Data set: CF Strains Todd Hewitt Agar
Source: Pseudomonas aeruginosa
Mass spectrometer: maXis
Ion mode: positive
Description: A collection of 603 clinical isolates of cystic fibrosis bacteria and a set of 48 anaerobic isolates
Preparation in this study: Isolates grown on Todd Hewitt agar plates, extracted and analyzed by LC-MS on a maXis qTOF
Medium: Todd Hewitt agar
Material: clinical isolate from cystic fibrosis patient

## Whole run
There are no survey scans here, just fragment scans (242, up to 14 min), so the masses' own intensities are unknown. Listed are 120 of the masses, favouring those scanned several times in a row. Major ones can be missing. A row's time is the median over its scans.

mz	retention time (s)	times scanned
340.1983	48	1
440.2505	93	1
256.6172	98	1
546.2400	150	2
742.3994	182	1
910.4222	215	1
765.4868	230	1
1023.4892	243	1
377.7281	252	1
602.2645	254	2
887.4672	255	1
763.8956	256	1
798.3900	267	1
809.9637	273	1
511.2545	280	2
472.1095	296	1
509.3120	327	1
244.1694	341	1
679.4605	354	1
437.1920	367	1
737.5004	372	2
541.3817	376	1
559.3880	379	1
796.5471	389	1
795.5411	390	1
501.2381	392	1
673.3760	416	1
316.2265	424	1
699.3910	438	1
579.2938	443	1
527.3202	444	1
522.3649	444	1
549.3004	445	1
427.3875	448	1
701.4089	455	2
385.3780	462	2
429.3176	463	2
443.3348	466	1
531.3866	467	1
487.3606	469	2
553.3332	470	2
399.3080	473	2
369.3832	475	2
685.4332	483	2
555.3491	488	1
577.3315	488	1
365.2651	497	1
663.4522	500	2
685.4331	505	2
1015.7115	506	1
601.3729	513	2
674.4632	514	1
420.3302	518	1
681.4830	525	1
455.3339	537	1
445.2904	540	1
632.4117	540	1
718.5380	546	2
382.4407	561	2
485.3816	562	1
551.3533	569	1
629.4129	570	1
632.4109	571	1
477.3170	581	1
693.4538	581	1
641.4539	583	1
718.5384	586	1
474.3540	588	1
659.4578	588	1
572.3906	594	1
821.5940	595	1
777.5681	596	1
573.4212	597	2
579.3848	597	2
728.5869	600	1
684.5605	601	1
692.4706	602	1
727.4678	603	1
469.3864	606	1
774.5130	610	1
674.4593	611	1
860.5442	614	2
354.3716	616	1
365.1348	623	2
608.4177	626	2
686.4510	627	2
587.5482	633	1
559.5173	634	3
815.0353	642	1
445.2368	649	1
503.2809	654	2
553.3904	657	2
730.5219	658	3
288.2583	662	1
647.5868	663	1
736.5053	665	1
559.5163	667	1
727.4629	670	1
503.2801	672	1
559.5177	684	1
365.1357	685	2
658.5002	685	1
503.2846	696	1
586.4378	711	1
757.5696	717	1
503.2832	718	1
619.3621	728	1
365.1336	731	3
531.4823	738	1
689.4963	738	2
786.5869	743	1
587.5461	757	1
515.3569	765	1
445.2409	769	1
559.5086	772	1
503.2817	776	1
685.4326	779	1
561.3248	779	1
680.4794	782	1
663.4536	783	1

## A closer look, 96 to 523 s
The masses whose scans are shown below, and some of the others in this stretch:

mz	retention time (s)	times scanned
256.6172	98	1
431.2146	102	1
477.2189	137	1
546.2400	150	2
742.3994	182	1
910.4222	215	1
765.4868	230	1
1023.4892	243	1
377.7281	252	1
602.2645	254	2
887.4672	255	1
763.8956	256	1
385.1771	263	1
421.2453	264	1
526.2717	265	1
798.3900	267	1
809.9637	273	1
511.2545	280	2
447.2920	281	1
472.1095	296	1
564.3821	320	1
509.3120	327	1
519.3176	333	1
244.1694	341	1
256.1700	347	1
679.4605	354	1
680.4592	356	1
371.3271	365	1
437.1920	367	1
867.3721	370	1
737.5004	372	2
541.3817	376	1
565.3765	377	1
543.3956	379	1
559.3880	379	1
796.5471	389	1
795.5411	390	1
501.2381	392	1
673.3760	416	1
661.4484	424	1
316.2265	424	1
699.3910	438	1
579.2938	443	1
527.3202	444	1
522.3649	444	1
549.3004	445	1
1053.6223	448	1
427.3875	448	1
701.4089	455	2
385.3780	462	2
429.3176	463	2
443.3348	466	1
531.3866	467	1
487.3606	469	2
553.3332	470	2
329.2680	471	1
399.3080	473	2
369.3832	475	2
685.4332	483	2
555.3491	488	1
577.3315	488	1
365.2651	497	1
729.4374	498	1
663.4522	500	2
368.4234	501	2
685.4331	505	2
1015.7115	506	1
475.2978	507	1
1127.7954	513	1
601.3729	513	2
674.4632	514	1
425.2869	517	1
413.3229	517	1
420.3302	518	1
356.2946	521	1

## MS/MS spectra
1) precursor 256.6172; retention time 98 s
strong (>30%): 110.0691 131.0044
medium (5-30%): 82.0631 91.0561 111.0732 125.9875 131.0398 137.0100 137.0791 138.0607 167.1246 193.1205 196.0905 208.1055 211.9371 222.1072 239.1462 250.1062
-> No confident match or formula.

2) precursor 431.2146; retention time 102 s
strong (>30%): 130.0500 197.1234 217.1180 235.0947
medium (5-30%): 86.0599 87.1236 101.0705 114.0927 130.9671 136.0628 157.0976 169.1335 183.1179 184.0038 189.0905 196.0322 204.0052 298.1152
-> Fragments with one fitting formula: 130.0500 C5H8NO3+, 101.0705 C4H9N2O+, 86.0599 C4H8NO+.

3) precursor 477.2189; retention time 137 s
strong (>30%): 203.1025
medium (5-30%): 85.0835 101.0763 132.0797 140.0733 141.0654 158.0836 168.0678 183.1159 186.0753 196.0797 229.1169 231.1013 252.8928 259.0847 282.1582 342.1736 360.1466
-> Unassigned.

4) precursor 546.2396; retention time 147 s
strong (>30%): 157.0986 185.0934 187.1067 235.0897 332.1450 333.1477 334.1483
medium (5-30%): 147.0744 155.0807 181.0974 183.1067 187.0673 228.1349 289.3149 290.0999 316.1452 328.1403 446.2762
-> Likely formula C22H35N5O11 ([M+H]+, ion C22H36N5O11+). (p = 0.87). Class: Polypeptides. A better scan would help confirm this.
Ranked candidates for C22H35N5O11 [M+H]+:
CC(C)C(NC(=O)C(N)CC(=O)O)C(=O)N1CCCC1C(=O)NC(CO)C(=O)NC(CCC(=O)O)C(=O)O (in silico) 0.17
not listed 0.83

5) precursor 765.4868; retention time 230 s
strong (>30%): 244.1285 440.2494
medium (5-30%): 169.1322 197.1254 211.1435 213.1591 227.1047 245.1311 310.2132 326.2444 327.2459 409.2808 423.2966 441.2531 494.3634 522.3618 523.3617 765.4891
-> Fragment formulas: 213.1591 C11H21N2O2+, 211.1435 C11H19N2O2+, 169.1322 C9H17N2O+. Likely formula C37H64N8O9 ([M+H]+, ion C37H65N8O9+). (p = 0.89)

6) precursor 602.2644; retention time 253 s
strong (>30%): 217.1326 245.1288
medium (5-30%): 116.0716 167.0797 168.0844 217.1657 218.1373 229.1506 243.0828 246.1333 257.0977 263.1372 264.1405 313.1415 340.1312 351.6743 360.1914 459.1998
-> Likely formula C29H39N5O7S ([M+H]+, ion C29H40N5O7S+). A better scan would help confirm this. (p = 0.88).
Ranked candidates for C29H39N5O7S [M+H]+:
CSCCC(NC(=O)C1CCC(=O)N1)C(=O)N1CCCC1C(=O)NC(Cc1ccccc1)C(=O)N1CCCC1C(=O)O (in silico) 0.12
not listed 0.88

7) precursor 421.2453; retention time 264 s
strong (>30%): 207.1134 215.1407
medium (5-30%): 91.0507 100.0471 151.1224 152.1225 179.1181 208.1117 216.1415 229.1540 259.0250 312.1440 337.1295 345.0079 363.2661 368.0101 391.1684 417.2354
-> Fragments with one fitting formula: 151.1224 C9H15N2+.

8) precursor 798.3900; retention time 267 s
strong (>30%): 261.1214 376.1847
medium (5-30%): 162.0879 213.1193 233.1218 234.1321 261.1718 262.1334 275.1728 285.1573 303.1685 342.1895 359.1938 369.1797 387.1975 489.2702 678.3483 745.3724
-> Likely formula C40H55N5O12 ([M+H]+, ion C40H56N5O12+). A better scan would help confirm this. (p = 0.79)

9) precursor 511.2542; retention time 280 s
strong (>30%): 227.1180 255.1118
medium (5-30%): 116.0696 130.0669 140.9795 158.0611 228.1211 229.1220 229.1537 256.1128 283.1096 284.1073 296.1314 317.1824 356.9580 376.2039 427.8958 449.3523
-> Likely formula C27H34N4O6 ([M+H]+, ion C27H35N4O6+). A better scan would help confirm this. (p = 0.90)

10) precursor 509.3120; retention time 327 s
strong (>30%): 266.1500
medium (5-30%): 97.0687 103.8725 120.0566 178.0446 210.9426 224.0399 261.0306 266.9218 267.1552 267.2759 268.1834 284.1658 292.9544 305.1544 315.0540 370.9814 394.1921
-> Tentative composition C32H42N2NaO2+. A better scan would help confirm this. (p = 0.89)

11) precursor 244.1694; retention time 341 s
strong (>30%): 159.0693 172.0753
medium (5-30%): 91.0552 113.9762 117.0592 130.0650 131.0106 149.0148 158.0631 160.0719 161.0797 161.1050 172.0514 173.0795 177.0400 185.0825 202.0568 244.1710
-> Likely formula C16H21NO ([M+H]+, ion C16H22NO+).

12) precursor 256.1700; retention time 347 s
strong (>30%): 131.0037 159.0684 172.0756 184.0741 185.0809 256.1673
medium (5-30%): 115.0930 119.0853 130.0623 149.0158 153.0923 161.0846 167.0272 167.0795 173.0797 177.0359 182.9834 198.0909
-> Formula candidates: C17H22NO+ 0.78. The first would be C17H21NO as [M+H]+. If C17H22NO+: assigned ions: 198.0909 C13H12NO+, 172.0756 C11H10NO+, 119.0853 C9H11+.

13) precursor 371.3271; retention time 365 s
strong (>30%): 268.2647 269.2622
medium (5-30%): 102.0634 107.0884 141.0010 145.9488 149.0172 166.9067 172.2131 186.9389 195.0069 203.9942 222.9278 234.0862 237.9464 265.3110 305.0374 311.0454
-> Tentative composition C21H43N2O3+. Much of the strong signal is not assigned to this ion.

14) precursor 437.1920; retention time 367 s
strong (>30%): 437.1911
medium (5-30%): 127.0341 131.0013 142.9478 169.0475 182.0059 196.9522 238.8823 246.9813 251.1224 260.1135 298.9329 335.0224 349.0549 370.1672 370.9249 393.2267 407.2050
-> Tentative composition C24H30NaO6+. This ion alone may not settle the call.

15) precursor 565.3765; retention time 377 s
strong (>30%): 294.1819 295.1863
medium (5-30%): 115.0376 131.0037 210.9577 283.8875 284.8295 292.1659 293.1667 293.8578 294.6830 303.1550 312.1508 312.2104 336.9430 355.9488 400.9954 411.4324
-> Tentative composition C36H50N2NaO2+. This ion alone may not settle the call. (p = 0.81)

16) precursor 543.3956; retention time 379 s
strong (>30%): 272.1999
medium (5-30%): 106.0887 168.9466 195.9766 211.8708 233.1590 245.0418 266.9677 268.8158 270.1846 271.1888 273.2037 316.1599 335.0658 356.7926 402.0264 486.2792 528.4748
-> Tentative composition C36H51N2O2+. A better scan would help confirm this. (p = 0.81)

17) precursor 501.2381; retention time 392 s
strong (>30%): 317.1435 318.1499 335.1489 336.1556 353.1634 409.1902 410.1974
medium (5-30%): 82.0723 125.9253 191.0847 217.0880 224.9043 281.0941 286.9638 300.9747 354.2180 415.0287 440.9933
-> No confident match or formula.

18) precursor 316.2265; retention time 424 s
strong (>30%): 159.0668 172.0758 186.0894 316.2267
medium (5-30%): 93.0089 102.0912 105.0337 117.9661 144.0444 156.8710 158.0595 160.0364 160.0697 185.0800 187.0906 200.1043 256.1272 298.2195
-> Fragment formulas: 186.0894 C12H12NO+, 172.0758 C11H10NO+. Likely formula C20H29NO2 ([M+H]+, ion C20H30NO2+). (p = 0.82)

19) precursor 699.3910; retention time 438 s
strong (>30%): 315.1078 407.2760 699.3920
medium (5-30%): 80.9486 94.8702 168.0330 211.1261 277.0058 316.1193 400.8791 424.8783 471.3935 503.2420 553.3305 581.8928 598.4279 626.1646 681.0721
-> Neutral losses: C6H10O4 to 553.3305. Ion formula C34H60NaO13+; adduct and structure open. A better scan would help confirm this.

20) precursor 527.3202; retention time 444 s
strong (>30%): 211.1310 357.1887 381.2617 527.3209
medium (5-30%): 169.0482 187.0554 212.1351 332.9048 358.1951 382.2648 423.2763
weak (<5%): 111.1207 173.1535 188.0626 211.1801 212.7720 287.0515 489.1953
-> Neutral losses: C6H10O4 to 381.2617. [M+Na]+ of C26H48O9; probably Rha-C10-C10, CCCCCCCC(CC(=O)O)OC(=O)CC(CCCCCCC)OC1OC(C)C(O)C(O)C1O or a near isomer. (p = 0.78) Class: Fatty Acyls.

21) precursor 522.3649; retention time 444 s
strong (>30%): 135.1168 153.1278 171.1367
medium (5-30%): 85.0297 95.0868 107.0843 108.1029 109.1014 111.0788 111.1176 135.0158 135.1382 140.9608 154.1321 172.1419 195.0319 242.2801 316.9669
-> Elutes with scan 20, and together they fit one molecule, C26H48O9, as [M+Na]+ there and [M+NH4]+ here. Assigned product ions: 171.1367 C10H19O2+, 153.1278 C10H17O+, 135.1168 C10H15+. Tentatively Rha-C10-C10, CCCCCCCC(CC(=O)O)OC(=O)CC(CCCCCCC)OC1OC(C)C(O)C(O)C1O or a related isomer (C26H48O9, [M+NH4]+). (p = 0.58).
Ranked candidates for C26H48O9 [M+NH4]+:
Rha-C10-C10, CCCCCCCC(CC(=O)O)OC(=O)CC(CCCCCCC)OC1OC(C)C(O)C(O)C1O 0.32
CCCCCCCCCCCC(CC(=O)O)OC(=O)CC(CCC)OC1OC(C)C(O)C(O)C1O 0.09
not listed 0.59

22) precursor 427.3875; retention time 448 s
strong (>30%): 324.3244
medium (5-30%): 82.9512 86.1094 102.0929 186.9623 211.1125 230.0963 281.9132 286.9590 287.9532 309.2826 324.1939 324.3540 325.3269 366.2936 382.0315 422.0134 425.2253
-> Ion formula C25H51N2O3+; adduct and structure open. A better scan would help confirm this. Much of the strong signal is not assigned to this ion.

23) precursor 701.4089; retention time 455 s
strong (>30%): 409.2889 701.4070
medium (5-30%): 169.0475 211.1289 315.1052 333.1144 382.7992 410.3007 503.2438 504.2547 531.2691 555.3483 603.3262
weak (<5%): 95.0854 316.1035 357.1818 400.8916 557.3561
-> Neutral losses: C6H10O4 to 555.3483. Fragment formulas: 557.3561 C26H53O12+, 409.2889 C22H42NaO5+, 211.1289 C10H20NaO3+. Tentative composition C34H62NaO13+. (p = 0.78).
Ranked candidates for C34H62O13 [M+Na]+:
CCCCCCCCCC(CC(=O)O)OC(=O)CC(CCCCCCC)OC1OC(C)C(O)C(O)C1OC1OC(C)C(O)C(O)C1O 0.06
CCCCCCCCC(CC(=O)O)OC(=O)CC(CCCCCCCC)OC1OC(C)C(O)C(O)C1OC1OC(C)C(O)C(O)C1O 0.04
CCCCCCCC(C)(CC(=O)O)OC(=O)CC(C)(CCCCCCC)OC1OC(C)C(O)C(O)C1OC1OC(C)C(O)C(O)C1O 0.04
CCCCCCCCCC(CC(=O)OC(CCCCCCC)CC(=O)O)OC1OC(C)C(O)C(O)C1OC1OC(C)C(O)C(O)C1O 0.03
not listed 0.83

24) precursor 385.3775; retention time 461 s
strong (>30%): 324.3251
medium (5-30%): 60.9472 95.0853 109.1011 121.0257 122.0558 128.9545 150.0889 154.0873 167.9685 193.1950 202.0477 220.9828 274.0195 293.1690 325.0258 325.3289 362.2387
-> Tentative composition C23H49N2O2+. A better scan would help confirm this. Much of the strong signal is not assigned to this ion.

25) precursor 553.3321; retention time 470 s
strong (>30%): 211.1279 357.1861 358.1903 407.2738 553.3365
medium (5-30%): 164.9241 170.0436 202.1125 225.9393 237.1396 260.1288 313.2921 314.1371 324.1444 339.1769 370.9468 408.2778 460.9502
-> Neutral losses: C6H10O4 to 407.2738. Ion formula C28H50NaO9+; adduct and structure open. A better scan would help confirm this.

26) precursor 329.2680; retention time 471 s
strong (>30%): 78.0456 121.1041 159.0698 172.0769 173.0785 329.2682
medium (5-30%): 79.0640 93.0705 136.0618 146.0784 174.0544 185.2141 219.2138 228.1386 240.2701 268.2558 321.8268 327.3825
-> Fragments with one fitting formula: 93.0705 C7H9+.

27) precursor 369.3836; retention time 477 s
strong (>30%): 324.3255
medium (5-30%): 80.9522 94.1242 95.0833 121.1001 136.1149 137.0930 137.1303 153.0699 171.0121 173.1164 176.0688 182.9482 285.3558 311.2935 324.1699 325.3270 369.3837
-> Neutral losses: C2H7N to 324.3255. Peaks explained: 324.3255 C21H42NO+, 121.1001 C9H13+. Likely formula C23H48N2O ([M+H]+, ion C23H49N2O+). (p = 0.86).
Ranked candidates for C23H48N2O [M+H]+:
Stearamidopropyl dimethylamine, CCCCCCCCCCCCCCCCCC(=O)NCCCN(C)C 0.33
N-[3-(dimethylamino)propyl]-16-methylheptadecanamide, CC(C)CCCCCCCCCCCCCCC(=O)NCCCN(C)C 0.13
N-[1-(dimethylamino)propan-2-yl]octadecanamide, CCCCCCCCCCCCCCCCCC(=O)NC(C)CN(C)C 0.03
not listed 0.51

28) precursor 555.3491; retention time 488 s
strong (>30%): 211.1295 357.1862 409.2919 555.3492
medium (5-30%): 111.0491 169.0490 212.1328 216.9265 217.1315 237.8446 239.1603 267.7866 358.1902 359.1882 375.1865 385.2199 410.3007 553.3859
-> Neutral losses: C6H10O4 to 409.2919. Tentative composition C28H52NaO9+. A better scan would help confirm this. (p = 0.82)

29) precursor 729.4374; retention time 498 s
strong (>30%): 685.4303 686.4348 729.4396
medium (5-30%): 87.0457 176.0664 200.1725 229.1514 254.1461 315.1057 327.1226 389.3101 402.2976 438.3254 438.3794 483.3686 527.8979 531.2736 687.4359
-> Tentative composition C36H66NaO13+. A better scan would help confirm this. Much of the strong signal is not assigned to this ion.

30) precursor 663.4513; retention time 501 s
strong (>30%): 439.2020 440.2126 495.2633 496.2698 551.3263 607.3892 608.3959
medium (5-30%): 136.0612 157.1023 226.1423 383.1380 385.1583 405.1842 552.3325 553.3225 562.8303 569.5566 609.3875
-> Neutral losses: C4H8 to 607.3892. Assigned product ions: 607.3892 C38H56O4P+, 551.3263 C34H48O4P+, 495.2633 C30H40O4P+, 439.2020 C26H32O4P+. [M+H]+ of C42H63O4P; best candidate, uncertain: Tris(2,4-di-tert-butylphenyl)phosphate, CC(C)(C)c1ccc(OP(=O)(Oc2ccc(C(C)(C)C)cc2C(C)(C)C)Oc2ccc(C(C)(C)C)cc2C(C)(C)C)c(C(C)(C)C)c1. (p = 0.52).
Ranked candidates for C42H63O4P [M+H]+:
Tris(2,4-di-tert-butylphenyl)phosphate, CC(C)(C)c1ccc(OP(=O)(Oc2ccc(C(C)(C)C)cc2C(C)(C)C)Oc2ccc(C(C)(C)C)cc2C(C)(C)C)c(C(C)(C)C)c1 0.52
tris(3,4-ditert-butylphenyl) phosphate, CC(C)(C)c1ccc(OP(=O)(Oc2ccc(C(C)(C)C)c(C(C)(C)C)c2)Oc2ccc(C(C)(C)C)c(C(C)(C)C)c2)cc1C(C)(C)C 0.05
tris(2,6-ditert-butylphenyl) phosphate, CC(C)(C)c1cccc(C(C)(C)C)c1OP(=O)(Oc1c(C(C)(C)C)cccc1C(C)(C)C)Oc1c(C(C)(C)C)cccc1C(C)(C)C 0.04
tris(3,5-ditert-butylphenyl) phosphate, CC(C)(C)c1cc(OP(=O)(Oc2cc(C(C)(C)C)cc(C(C)(C)C)c2)Oc2cc(C(C)(C)C)cc(C(C)(C)C)c2)cc(C(C)(C)C)c1 0.04
tris(2,3-ditert-butylphenyl) phosphate, CC(C)(C)c1cccc(OP(=O)(Oc2cccc(C(C)(C)C)c2C(C)(C)C)Oc2cccc(C(C)(C)C)c2C(C)(C)C)c1C(C)(C)C 0.03
not listed 0.32

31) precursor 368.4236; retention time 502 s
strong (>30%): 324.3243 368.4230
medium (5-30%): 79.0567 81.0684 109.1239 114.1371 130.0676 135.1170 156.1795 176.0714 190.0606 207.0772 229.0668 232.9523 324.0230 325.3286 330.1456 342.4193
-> Tentative composition C25H54N+. A better scan would help confirm this.

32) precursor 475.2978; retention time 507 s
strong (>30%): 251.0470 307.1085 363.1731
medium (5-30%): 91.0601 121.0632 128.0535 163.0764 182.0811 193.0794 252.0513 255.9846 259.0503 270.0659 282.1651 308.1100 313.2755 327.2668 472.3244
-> Fragments: 363.1731 C20H28O4P+, 327.2668 C23H35O+, 307.1085 C16H20O4P+, 259.0503 C14H12O3P+. Tentative composition C28H44O4P+. (p = 0.59).
Ranked candidates for C28H43O4P [M+H]+:
CC(C)(C)CC(C)(C)c1ccc(OP(=O)(O)Oc2ccc(C(C)(C)CC(C)(C)C)cc2)cc1 0.31
bis(4-octylphenyl) hydrogen phosphate, CCCCCCCCc1ccc(OP(=O)(O)Oc2ccc(CCCCCCCC)cc2)cc1 0.04
bis(4-tert-butylphenyl) 2-ethylhexyl phosphate, CCCCC(CC)COP(=O)(Oc1ccc(C(C)(C)C)cc1)Oc1ccc(C(C)(C)C)cc1 0.03
2-hexyldecyl diphenyl phosphate, CCCCCCCCC(CCCCCC)COP(=O)(Oc1ccccc1)Oc1ccccc1 0.03
bis(2,4-ditert-butylphenyl) hydrogen phosphate, CC(C)(C)c1ccc(OP(=O)(O)Oc2ccc(C(C)(C)C)cc2C(C)(C)C)c(C(C)(C)C)c1 0.03
not listed 0.56

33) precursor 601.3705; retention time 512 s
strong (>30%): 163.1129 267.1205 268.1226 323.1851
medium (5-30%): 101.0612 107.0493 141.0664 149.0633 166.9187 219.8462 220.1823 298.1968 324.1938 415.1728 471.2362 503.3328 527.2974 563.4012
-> Likely formula C35H52O8 ([M+H]+, ion C35H53O8+). A better scan would help confirm this. (p = 0.71)

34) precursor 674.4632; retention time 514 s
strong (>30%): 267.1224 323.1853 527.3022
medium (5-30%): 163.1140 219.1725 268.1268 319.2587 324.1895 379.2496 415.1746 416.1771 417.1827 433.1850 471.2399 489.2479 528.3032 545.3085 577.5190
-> Likely CC(C)(C)c1cc(CCC(=O)OCC(CO)(CO)COC(=O)CCc2cc(C(C)(C)C)c(O)c(C(C)(C)C)c2)cc(C(C)(C)C)c1O (C39H60O8, [M+NH4]+). (p = 0.76).
Ranked candidates for C39H60O8 [M+NH4]+:
CC(C)(C)c1cc(CCC(=O)OCC(CO)(CO)COC(=O)CCc2cc(C(C)(C)C)c(O)c(C(C)(C)C)c2)cc(C(C)(C)C)c1O 0.76
not listed 0.24

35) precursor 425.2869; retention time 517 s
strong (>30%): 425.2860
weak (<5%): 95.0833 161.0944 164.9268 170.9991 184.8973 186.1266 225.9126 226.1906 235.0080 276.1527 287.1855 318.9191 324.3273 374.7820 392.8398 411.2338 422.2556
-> Tentative composition C22H42NaO6+. A better scan would help confirm this.

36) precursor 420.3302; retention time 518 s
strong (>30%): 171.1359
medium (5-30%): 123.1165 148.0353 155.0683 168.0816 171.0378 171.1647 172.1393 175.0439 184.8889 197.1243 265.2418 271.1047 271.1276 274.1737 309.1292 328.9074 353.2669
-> Tentative composition C22H46NO6+. A better scan would help confirm this. Much of the strong signal is not assigned to this ion.

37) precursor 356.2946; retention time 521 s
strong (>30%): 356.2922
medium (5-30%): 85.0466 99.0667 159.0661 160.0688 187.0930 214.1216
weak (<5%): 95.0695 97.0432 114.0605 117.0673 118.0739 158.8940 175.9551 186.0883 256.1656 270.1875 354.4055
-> Ion formula C24H38NO+; adduct and structure open. A better scan would help confirm this.

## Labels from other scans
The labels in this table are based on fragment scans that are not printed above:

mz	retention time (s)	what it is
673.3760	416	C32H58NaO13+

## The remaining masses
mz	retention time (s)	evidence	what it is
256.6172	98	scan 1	unknown
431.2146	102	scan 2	unknown
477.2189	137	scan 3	unknown
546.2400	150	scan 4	probably C22H35N5O11 [M+H]+
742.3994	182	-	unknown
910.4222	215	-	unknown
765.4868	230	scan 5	probably C37H64N8O9 [M+H]+
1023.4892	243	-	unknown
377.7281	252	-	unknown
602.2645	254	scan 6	probably C29H39N5O7S [M+H]+
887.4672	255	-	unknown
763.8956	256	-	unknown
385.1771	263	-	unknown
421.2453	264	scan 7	unknown
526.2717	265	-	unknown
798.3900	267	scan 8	probably C40H55N5O12 [M+H]+
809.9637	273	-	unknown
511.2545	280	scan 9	probably C27H34N4O6 [M+H]+
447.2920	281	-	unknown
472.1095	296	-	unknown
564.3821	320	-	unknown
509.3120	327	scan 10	tentatively C32H42N2NaO2+
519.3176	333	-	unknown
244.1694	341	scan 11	probably C16H21NO [M+H]+
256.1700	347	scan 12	unknown
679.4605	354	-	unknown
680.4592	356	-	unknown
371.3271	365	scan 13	tentatively C21H43N2O3+ (the spectrum may be mixed)
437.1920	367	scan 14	tentatively C24H30NaO6+
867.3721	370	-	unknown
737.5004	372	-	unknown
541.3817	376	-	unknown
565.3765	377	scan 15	tentatively C36H50N2NaO2+
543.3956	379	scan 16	tentatively C36H51N2O2+
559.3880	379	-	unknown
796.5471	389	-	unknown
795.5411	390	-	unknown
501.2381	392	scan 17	unknown
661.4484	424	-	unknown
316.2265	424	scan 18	probably C20H29NO2 [M+H]+
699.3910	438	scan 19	probably C34H60NaO13+
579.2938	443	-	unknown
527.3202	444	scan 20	likely Rha-C10-C10 or an isomer, C26H48O9 [M+Na]+
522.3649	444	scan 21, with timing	probably [M+NH4]+ of the molecule that gives 527.3202 (likely Rha-C10-C10 or an isomer)
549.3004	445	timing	probably [M+2Na-H]+ of the molecule that gives 527.3202 (likely Rha-C10-C10 or an isomer)
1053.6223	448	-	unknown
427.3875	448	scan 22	probably C25H51N2O3+ (the spectrum may be mixed)
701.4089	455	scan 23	tentatively C34H62NaO13+
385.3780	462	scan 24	tentatively C23H49N2O2+ (the spectrum may be mixed)
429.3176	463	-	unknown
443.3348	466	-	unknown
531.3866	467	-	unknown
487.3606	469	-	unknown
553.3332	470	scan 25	probably C28H50NaO9+
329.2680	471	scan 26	unknown
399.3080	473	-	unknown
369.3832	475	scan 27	probably C23H48N2O [M+H]+
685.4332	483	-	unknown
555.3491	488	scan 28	tentatively C28H52NaO9+
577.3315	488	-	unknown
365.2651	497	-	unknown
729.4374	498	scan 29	tentatively C36H66NaO13+ (the spectrum may be mixed)
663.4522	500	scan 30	tentatively Tris(2,4-di-tert-butylphenyl)phosphate, C42H63O4P [M+H]+, usually a lab contaminant
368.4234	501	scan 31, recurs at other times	tentatively C25H54N+ (perhaps background, or a peak's tail)
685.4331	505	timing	probably [M+Na]+ of the molecule that gives 663.4522 (tentatively Tris(2,4-di-tert-butylphenyl)phosphate), usually a lab contaminant
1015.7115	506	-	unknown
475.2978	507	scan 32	tentatively C28H44O4P+
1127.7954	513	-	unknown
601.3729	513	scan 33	probably C35H52O8 [M+H]+
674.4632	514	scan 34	likely CC(C)(C)c1cc(CCC(=O)OCC(CO)(CO)COC(=O)CCc2cc(C(C)(C)C)c(O)c(C(C)(C)C)c2)cc(C(C)(C)C)c1O, C39H60O8 [M+NH4]+, usually a lab contaminant
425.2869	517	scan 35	tentatively C22H42NaO6+
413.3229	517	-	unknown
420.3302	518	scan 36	tentatively C22H46NO6+ (the spectrum may be mixed)
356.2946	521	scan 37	probably C24H38NO+

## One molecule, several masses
- At 444 s, 3 masses probably come from one molecule, likely Rha-C10-C10 or an isomer (C26H48O9): 527.3202 [M+Na]+, 522.3649 [M+NH4]+ and 549.3004 [M+2Na-H]+.
- At 500 s, 2 masses probably come from one molecule, tentatively Tris(2,4-di-tert-butylphenyl)phosphate (C42H63O4P), usually a lab contaminant: 663.4522 [M+H]+ and 685.4331 [M+Na]+.